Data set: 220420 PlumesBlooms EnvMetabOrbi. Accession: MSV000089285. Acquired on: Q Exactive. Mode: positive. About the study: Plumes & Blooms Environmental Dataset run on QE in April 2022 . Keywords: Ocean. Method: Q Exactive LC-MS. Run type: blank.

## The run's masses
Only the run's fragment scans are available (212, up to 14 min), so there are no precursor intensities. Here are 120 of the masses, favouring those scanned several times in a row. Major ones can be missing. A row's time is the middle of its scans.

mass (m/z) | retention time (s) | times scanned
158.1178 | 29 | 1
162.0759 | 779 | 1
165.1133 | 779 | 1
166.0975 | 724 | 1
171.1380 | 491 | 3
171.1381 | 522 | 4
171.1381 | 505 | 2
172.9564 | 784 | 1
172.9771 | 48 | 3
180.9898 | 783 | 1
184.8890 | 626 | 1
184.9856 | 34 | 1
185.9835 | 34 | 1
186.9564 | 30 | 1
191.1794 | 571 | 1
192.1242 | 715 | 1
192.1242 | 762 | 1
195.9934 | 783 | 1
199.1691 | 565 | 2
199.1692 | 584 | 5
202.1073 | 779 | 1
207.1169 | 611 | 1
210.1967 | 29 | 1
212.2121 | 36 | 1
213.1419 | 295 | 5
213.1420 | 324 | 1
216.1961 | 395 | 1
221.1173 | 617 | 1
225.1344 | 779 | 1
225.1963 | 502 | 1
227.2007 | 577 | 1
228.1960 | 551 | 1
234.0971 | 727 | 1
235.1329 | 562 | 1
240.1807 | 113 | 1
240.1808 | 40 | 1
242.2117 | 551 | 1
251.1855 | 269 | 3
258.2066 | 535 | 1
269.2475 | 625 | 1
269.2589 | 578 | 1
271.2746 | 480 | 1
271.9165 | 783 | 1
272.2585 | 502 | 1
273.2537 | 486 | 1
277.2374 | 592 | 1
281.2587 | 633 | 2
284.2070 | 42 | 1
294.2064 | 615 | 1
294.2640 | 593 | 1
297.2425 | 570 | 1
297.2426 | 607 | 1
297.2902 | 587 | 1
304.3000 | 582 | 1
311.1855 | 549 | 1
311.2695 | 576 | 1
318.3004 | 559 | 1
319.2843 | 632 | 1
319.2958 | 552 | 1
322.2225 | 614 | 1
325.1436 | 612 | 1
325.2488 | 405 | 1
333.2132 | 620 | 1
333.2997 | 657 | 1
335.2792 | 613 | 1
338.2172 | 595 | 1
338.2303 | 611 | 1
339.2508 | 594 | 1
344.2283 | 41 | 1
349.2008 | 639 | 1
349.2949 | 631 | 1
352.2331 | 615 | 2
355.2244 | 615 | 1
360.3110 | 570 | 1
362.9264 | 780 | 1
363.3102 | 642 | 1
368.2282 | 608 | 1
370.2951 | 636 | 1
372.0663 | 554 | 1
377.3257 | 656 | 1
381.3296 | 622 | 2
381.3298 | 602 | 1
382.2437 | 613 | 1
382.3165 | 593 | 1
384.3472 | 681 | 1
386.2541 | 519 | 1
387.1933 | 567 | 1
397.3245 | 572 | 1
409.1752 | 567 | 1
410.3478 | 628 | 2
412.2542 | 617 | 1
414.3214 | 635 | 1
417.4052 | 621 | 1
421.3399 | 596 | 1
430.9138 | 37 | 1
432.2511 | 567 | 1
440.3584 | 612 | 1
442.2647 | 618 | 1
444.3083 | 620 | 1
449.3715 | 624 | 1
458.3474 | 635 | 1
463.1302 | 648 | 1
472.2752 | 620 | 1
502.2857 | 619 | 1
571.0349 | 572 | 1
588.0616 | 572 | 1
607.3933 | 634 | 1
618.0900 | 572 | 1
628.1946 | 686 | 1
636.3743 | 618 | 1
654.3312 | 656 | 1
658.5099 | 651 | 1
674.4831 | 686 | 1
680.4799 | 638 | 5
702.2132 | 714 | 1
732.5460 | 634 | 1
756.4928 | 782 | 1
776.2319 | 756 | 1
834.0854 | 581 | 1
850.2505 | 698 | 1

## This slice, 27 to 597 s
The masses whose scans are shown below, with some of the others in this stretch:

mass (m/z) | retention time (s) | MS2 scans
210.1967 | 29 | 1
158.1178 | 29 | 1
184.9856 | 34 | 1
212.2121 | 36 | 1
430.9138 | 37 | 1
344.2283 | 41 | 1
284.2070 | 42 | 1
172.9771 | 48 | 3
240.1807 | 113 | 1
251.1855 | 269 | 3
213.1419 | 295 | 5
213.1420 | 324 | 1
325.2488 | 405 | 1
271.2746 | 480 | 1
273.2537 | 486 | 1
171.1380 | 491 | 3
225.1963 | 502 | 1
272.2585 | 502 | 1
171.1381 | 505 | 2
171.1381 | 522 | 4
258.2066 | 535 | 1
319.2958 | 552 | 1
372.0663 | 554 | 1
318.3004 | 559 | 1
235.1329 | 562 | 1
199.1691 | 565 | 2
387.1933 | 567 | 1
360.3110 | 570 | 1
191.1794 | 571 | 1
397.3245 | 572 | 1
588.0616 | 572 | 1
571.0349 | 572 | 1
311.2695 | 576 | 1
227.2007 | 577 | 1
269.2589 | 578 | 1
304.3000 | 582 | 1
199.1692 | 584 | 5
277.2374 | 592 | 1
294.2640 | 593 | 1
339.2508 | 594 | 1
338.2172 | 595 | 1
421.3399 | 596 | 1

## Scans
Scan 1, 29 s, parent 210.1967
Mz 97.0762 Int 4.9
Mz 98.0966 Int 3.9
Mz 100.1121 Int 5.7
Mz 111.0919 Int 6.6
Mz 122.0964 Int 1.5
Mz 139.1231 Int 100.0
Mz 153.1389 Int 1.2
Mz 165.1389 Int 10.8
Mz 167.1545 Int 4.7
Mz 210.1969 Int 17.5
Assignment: The ion is C12H24N3+. (p = 0.98).
Peak formulas, by exact mass: 97.0762 = C5H9N2+ | 100.1121 = C6H14N+ | 111.0919 = C6H11N2+ (C6H13N lost) | 139.1231 = C8H15N2+ (C4H9N lost) | 165.1389 = C10H17N2+ (C2H7N lost) | 167.1545 = C10H19N2+ (C2H5N lost) | 210.1969 = C12H24N3+ precursor

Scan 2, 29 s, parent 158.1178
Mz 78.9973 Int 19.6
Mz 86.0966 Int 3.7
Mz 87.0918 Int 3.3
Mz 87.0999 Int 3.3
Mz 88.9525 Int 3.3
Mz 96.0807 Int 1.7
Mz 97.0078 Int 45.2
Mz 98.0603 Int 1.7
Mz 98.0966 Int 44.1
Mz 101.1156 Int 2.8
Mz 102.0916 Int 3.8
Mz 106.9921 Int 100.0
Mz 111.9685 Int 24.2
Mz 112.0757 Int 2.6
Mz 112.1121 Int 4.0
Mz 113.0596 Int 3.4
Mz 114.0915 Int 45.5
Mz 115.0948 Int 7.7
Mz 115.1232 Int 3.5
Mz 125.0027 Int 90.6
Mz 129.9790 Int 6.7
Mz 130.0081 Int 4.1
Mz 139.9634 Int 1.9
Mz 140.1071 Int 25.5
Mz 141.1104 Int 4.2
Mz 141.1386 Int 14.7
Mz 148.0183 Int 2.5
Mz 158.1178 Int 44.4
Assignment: Tentative composition C8H16NO2+. Some main peaks are unassigned, so the spectrum may be mixed.

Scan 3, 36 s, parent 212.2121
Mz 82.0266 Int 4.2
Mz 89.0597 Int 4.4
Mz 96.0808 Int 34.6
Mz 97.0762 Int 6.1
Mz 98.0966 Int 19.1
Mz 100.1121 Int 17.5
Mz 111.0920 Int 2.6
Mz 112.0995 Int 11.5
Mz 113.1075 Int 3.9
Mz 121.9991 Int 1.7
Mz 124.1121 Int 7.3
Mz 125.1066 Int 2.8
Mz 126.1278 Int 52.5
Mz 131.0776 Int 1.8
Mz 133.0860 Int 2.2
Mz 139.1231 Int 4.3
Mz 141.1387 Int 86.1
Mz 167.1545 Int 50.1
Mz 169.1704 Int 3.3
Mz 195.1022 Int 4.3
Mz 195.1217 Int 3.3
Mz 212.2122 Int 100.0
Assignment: Likely formula C12H25N3 ([M+H]+, ion C12H26N3+). (p = 0.82).
Peak formulas, by exact mass: 96.0808 = C6H10N+ | 97.0762 = C5H9N2+ | 98.0966 = C6H12N+ | 100.1121 = C6H14N+ | 113.1075 = C6H13N2+ (C6H13N lost) | 124.1121 = C8H14N+ (C4H12N2 lost) | 126.1278 = C8H16N+ (C4H10N2 lost) | 139.1231 = C8H15N2+ (C4H11N lost) | 141.1387 = C8H17N2+ (C4H9N lost) | 167.1545 = C10H19N2+ (C2H7N lost) | 212.2122 = C12H26N3+ precursor

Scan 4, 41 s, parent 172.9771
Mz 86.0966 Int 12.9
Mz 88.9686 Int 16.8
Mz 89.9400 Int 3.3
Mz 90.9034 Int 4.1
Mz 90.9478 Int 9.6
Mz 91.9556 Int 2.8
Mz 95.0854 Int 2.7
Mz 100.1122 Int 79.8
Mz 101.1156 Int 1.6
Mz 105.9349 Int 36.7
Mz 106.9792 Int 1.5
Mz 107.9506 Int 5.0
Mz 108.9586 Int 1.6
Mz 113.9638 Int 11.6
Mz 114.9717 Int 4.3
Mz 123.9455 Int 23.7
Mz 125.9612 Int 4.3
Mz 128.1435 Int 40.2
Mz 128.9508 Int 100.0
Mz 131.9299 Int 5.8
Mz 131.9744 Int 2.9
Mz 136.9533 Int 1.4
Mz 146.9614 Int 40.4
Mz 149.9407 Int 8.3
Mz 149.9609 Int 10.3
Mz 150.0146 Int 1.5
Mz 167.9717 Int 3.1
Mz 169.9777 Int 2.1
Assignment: Likely inorganic or metal-containing ion. (p = 0.80)

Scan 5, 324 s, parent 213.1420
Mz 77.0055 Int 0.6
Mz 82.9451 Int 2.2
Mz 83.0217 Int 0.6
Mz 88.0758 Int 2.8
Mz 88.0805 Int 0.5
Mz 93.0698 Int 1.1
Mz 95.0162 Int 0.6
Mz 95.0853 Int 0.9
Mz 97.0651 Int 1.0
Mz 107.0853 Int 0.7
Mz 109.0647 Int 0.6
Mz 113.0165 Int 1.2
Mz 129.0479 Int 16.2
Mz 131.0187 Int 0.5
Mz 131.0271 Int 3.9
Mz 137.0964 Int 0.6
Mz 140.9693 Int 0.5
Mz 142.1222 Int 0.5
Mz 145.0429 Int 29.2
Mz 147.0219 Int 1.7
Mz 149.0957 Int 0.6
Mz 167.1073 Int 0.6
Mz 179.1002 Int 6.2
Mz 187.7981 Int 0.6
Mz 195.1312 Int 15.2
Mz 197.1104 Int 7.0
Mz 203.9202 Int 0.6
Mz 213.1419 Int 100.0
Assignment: Precursor loses H2O to 195.1312.

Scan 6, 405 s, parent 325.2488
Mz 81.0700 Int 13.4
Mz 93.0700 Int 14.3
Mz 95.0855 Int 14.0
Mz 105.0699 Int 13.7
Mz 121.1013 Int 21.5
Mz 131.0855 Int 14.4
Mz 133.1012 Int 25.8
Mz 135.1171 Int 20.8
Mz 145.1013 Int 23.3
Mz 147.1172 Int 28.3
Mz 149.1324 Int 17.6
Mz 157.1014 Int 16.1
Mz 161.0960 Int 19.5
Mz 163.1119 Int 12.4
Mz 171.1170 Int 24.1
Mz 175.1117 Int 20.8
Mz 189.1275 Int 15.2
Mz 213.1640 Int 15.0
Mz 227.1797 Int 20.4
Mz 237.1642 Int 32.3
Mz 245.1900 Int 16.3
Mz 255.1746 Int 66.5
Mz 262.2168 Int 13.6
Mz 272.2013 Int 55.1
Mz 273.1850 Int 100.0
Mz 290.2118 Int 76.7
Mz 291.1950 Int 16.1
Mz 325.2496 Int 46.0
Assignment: Tentative composition C18H33N2O3+. This spectrum alone may not be enough to confirm it. (p = 0.60).
Peak formulas, by exact mass: 81.0700 = C6H9+ | 93.0700 = C7H9+ | 95.0855 = C7H11+ | 105.0699 = C8H9+ | 121.1013 = C9H13+ | 131.0855 = C10H11+ | 133.1012 = C10H13+ | 135.1171 = C10H15+ | 145.1013 = C11H13+ | 147.1172 = C11H15+ | 149.1324 = C11H17+ | 157.1014 = C12H13+ | 161.0960 = C11H13O+ | 163.1119 = C11H15O+ | 171.1170 = C13H15+ | 175.1117 = C12H15O+ | 213.1640 = C16H21+ | 227.1797 = C17H23+ | 245.1900 = C17H25O+ | 262.2168 = C17H28NO+ (CH5NO2 lost) | 272.2013 = C18H26NO+ (2 H2O + NH3 lost) | 290.2118 = C18H28NO2+ (H2O + NH3 lost) | 325.2496 = C18H33N2O3+ precursor

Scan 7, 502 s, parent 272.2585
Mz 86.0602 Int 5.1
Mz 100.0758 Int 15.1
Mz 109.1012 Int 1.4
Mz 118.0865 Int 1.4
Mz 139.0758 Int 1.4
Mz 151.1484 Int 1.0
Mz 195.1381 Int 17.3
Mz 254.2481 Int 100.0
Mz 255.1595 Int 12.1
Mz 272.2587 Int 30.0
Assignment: Likely formula C16H33NO2 ([M+H]+, ion C16H34NO2+). (p = 0.78).
Ranked candidates for C16H33NO2 [M+H]+: CCCCCCCCCCCCN1CCOC(O)C1 (in silico), p=0.11 | something else, p=0.89
Peak formulas, by exact mass: 86.0602 = C4H8NO+ | 100.0758 = C5H10NO+ | 254.2481 = C16H32NO+ (H2O lost) | 272.2587 = C16H34NO2+ precursor

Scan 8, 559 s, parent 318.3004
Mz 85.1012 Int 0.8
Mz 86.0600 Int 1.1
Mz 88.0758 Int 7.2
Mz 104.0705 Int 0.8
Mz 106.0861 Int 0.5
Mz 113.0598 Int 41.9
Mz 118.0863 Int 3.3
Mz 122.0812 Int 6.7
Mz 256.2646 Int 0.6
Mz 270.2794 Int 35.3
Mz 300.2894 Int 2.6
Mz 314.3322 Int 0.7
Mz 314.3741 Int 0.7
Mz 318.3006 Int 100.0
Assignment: The ion is C18H40NO3+. (p = 0.96). Likely class: Organonitrogen compounds.
Ranked candidates for C18H40NO3 [M]+: CCCCCCCCCCCCCC[N+](O)(CCO)CCO (in silico), p=0.15 | CCCCCCCCCCCCCC[N+](CO)(CO)CCO (in silico), p=0.05 | something else, p=0.80
Peak formulas, by exact mass: 88.0758 = C4H10NO+ | 113.0598 = C6H9O2+ | 118.0863 = C5H12NO2+ | 122.0812 = C4H12NO3+ | 270.2794 = C17H36NO+ (CH4O2 lost) | 300.2894 = C18H38NO2+ (H2O lost) | 318.3006 = C18H40NO3+ precursor

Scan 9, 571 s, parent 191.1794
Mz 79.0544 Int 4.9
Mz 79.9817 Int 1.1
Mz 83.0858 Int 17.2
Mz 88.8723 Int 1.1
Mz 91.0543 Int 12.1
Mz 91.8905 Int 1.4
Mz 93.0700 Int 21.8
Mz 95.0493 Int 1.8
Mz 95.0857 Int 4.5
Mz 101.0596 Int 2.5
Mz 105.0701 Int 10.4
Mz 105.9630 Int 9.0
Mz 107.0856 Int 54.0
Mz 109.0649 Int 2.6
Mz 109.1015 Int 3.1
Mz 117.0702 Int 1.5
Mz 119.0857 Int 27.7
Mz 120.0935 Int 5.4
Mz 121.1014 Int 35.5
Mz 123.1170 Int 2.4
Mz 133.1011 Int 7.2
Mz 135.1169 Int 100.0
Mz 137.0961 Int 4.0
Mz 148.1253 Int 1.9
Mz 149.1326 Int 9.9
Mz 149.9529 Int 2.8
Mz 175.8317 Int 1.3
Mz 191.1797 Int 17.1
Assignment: The ion is C14H23+. (p = 1.00).
Peak formulas, by exact mass: 79.0544 = C6H7+ | 83.0858 = C6H11+ | 91.0543 = C7H7+ | 93.0700 = C7H9+ (C7H14 lost) | 95.0857 = C7H11+ (C7H12 lost) | 105.0701 = C8H9+ (C6H14 lost) | 107.0856 = C8H11+ (C6H12 lost) | 119.0857 = C9H11+ (C5H12 lost) | 121.1014 = C9H13+ (C5H10 lost) | 133.1011 = C10H13+ (C4H10 lost) | 135.1169 = C10H15+ (C4H8 lost) | 149.1326 = C11H17+ (C3H6 lost) | 191.1797 = C14H23+ precursor

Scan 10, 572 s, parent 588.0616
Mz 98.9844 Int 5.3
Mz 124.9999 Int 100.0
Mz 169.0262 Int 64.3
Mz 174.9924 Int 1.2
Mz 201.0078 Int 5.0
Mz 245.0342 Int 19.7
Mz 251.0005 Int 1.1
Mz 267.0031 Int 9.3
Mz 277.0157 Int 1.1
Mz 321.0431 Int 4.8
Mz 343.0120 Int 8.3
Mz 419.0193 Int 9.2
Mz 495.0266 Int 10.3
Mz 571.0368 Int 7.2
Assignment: Tentative composition C16H36Cl4NO9P2+. (p = 0.74). Likely class: Organic phosphoric acids and derivatives.
Ranked candidates for C16H32Cl4O9P2 [M+NH4]+: CC(Cl)COP(=O)(OCCOCCOP(=O)(OCC(C)Cl)OCC(C)Cl)OCC(C)Cl, p=0.18 | CC(CCl)OP(=O)(OCCOCCOP(=O)(OC(C)CCl)OC(C)CCl)OC(C)CCl, p=0.13 | something else, p=0.69
Peak formulas, by exact mass: 571.0368 = C16H33Cl4O9P2+ (NH3 lost)

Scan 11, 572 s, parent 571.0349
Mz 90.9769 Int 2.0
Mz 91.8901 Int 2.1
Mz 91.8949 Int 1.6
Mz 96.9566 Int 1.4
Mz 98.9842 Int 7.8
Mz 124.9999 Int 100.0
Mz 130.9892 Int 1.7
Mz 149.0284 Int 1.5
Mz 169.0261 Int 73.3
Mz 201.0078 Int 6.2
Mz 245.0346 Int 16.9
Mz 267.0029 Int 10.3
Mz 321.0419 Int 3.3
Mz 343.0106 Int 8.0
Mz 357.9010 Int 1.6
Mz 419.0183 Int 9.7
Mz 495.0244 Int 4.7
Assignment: Likely formula C16H32Cl4O9P2 ([M+H]+, ion C16H33Cl4O9P2+). (p = 0.78). Likely class: Organic phosphoric acids and derivatives.
Ranked candidates for C16H32Cl4O9P2 [M+H]+: CC(Cl)COP(=O)(OCCOCCOP(=O)(OCC(C)Cl)OCC(C)Cl)OCC(C)Cl, p=0.22 | CC(CCl)OP(=O)(OCCOCCOP(=O)(OC(C)CCl)OC(C)CCl)OC(C)CCl, p=0.19 | O=P(OCCCCl)(OCCCCl)OCCOCCOP(=O)(OCCCCl)OCCCCl, p=0.04 | something else, p=0.55

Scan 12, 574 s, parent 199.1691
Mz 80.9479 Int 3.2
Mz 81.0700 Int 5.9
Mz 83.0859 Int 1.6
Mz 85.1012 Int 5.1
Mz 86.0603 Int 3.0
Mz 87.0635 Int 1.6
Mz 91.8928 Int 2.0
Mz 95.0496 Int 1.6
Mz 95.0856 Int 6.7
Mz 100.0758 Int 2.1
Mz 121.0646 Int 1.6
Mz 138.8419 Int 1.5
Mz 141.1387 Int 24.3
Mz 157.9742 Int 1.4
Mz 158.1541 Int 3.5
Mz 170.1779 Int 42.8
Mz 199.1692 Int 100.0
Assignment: Tentative composition C12H23O2+.

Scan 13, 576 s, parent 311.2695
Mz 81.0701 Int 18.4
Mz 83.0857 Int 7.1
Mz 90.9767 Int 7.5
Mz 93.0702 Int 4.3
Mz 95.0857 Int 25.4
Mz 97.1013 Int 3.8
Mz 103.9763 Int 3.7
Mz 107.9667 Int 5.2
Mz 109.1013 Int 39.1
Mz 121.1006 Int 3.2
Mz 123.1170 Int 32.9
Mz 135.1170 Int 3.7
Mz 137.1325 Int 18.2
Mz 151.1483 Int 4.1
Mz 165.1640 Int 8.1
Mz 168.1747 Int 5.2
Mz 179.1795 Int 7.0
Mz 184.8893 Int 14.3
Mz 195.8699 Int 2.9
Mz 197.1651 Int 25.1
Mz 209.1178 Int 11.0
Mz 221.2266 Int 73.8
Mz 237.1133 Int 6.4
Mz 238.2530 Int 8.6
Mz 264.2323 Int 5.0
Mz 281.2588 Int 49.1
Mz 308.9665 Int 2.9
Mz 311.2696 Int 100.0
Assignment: Tentative composition C18H35N2O2+. (p = 0.53).
Peak formulas, by exact mass: 81.0701 = C6H9+ | 83.0857 = C6H11+ | 93.0702 = C7H9+ | 95.0857 = C7H11+ | 97.1013 = C7H13+ | 109.1013 = C8H13+ | 121.1006 = C9H13+ | 123.1170 = C9H15+ | 135.1170 = C10H15+ | 137.1325 = C10H17+ | 151.1483 = C11H19+ | 165.1640 = C12H21+ | 168.1747 = C11H22N+ | 179.1795 = C13H23+ | 197.1651 = C11H21N2O+ | 221.2266 = C16H29+ (C2H6N2O2 lost) | 238.2530 = C16H32N+ (C2H3NO2 lost) | 264.2323 = C17H30NO+ (CH5NO lost) | 281.2588 = C17H33N2O+ (CH2O lost) | 311.2696 = C18H35N2O2+ precursor

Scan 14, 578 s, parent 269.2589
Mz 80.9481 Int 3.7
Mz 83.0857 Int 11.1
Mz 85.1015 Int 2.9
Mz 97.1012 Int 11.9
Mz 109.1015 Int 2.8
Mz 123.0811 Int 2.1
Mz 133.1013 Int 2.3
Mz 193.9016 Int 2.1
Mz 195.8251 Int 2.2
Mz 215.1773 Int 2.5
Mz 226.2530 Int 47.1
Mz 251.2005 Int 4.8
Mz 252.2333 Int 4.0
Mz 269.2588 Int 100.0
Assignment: The ion is C16H33N2O+. (p = 0.97).
Ranked candidates for C16H32N2O [M+H]+: CCCCCCC=CCCCCCCCNC(N)=O (in silico), p=0.16 | O=C1NCCCCCCCCCCCCCCCN1 (in silico), p=0.03 | something else, p=0.81
Peak formulas, by exact mass: 83.0857 = C6H11+ | 85.1015 = C6H13+ | 97.1012 = C7H13+ | 109.1015 = C8H13+ | 123.0811 = C8H11O+ | 133.1013 = C10H13+ | 226.2530 = C15H32N+ (HNCO lost) | 252.2333 = C16H30NO+ (NH3 lost) | 269.2588 = C16H33N2O+ precursor

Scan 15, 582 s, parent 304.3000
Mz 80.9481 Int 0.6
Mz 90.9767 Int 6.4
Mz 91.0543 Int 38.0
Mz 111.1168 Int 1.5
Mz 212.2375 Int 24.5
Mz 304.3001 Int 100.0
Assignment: Benzododecinium, CCCCCCCCCCCC[N+](C)(C)Cc1ccccc1 or a close isomer (C21H38N, [M]+). (p = 0.97). Likely class: Benzene and substituted derivatives.
Peak formulas, by exact mass: 91.0543 = C7H7+ | 212.2375 = C14H30N+ (C7H8 lost) | 304.3001 = C21H38N+ precursor

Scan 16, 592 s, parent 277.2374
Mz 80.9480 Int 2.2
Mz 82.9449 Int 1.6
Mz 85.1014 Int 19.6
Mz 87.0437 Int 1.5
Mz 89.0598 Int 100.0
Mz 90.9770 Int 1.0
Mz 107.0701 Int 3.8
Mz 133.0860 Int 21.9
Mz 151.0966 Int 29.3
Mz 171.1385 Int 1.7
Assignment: The ion is C15H33O4+. (p = 1.00). Likely class: Organooxygen compounds.
Peak formulas, by exact mass: 85.1014 = C6H13+ | 151.0966 = C6H15O4+

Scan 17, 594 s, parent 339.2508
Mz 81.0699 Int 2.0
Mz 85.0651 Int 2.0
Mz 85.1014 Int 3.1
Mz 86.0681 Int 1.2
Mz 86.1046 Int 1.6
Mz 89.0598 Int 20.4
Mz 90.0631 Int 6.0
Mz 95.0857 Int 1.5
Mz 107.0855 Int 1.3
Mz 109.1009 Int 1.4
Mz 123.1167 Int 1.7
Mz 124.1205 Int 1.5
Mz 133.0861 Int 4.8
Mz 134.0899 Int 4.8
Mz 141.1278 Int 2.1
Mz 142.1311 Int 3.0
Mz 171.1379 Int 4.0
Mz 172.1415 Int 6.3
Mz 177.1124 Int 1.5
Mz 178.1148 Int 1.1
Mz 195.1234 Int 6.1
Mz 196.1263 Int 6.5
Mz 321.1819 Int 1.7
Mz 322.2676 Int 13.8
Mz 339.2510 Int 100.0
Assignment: Fragments with one fitting formula: 171.1379 C10H19O2+, 141.1278 C9H17O+, 133.0861 C6H13O3+, 123.1167 C9H15+, 109.1009 C8H13+, 107.0855 C8H11+, 95.0857 C7H11+, 89.0598 C4H9O2+, 85.1014 C6H13+, 85.0651 C5H9O+, 81.0699 C6H9+. Possible markers: 133.0861 (polyethylene glycol unit), 89.0598 (polyethylene glycol unit).

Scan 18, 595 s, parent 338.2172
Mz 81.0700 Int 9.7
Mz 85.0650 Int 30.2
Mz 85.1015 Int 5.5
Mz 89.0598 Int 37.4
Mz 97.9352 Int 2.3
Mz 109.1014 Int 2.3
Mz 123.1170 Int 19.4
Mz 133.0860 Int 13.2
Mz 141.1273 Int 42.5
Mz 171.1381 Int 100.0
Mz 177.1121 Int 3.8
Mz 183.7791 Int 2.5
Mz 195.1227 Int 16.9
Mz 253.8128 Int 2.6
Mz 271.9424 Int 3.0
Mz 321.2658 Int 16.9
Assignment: Likely formula C15H28O7 ([M+NH4]+, ion C15H32NO7+). (p = 0.94).
Peak formulas, by exact mass: 81.0700 = C6H9+ | 85.0650 = C5H9O+ | 85.1015 = C6H13+ | 89.0598 = C4H9O2+ | 123.1170 = C9H15+ | 133.0860 = C6H13O3+ | 141.1273 = C9H17O+ | 171.1381 = C10H19O2+ | 195.1227 = C8H19O5+

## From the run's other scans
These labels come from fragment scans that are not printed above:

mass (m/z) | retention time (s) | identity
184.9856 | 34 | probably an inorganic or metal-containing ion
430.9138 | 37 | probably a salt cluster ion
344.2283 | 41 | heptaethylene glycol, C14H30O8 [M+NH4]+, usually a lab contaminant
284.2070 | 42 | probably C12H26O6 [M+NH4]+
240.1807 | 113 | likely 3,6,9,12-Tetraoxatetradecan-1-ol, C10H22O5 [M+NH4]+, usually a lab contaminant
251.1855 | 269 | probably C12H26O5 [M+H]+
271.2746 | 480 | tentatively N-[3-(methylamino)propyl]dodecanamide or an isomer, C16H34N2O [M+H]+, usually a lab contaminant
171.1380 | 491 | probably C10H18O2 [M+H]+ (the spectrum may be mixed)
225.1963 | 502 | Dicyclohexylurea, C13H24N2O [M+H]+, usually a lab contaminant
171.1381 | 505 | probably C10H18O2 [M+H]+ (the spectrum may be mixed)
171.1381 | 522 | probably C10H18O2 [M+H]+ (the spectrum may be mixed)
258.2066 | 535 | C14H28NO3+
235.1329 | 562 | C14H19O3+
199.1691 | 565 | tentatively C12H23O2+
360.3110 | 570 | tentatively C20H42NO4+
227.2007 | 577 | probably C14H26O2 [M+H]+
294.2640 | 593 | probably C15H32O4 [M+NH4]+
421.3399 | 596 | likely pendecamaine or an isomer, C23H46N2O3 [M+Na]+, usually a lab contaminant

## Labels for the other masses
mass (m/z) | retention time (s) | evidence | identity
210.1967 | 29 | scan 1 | C12H24N3+
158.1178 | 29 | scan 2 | tentatively C8H16NO2+ (the spectrum may be mixed)
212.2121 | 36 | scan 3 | probably C12H25N3 [M+H]+
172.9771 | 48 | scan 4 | probably an inorganic or metal-containing ion
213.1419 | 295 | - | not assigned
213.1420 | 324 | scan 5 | not assigned
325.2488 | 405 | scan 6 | tentatively C18H33N2O3+
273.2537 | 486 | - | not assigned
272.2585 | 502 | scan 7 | probably C16H33NO2 [M+H]+
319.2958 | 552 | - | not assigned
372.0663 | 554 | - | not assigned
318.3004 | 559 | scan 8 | C18H40NO3+
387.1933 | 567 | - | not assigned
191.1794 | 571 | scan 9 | C14H23+
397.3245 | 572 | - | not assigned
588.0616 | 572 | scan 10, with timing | probably [M+NH4]+ of the molecule that gives 571.0349 (C16H32Cl4O9P2)
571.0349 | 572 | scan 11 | probably C16H32Cl4O9P2 [M+H]+
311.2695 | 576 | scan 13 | tentatively C18H35N2O2+
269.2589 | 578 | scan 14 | C16H33N2O+
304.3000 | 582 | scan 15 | Benzododecinium or an isomer, C21H38N [M]+, usually a lab contaminant
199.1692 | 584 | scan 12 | tentatively C12H23O2+
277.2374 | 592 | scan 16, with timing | probably [M+H]+ of the molecule that gives 294.2640 (C15H32O4)
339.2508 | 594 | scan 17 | not assigned
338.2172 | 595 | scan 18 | probably C15H28O7 [M+NH4]+

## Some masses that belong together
- At 572 s, 2 masses probably come from one molecule, C16H32Cl4O9P2: 571.0349 [M+H]+ and 588.0616 [M+NH4]+.
- At 593 s, 2 masses probably come from one molecule, C15H32O4: 294.2640 [M+NH4]+ and 277.2374 [M+H]+.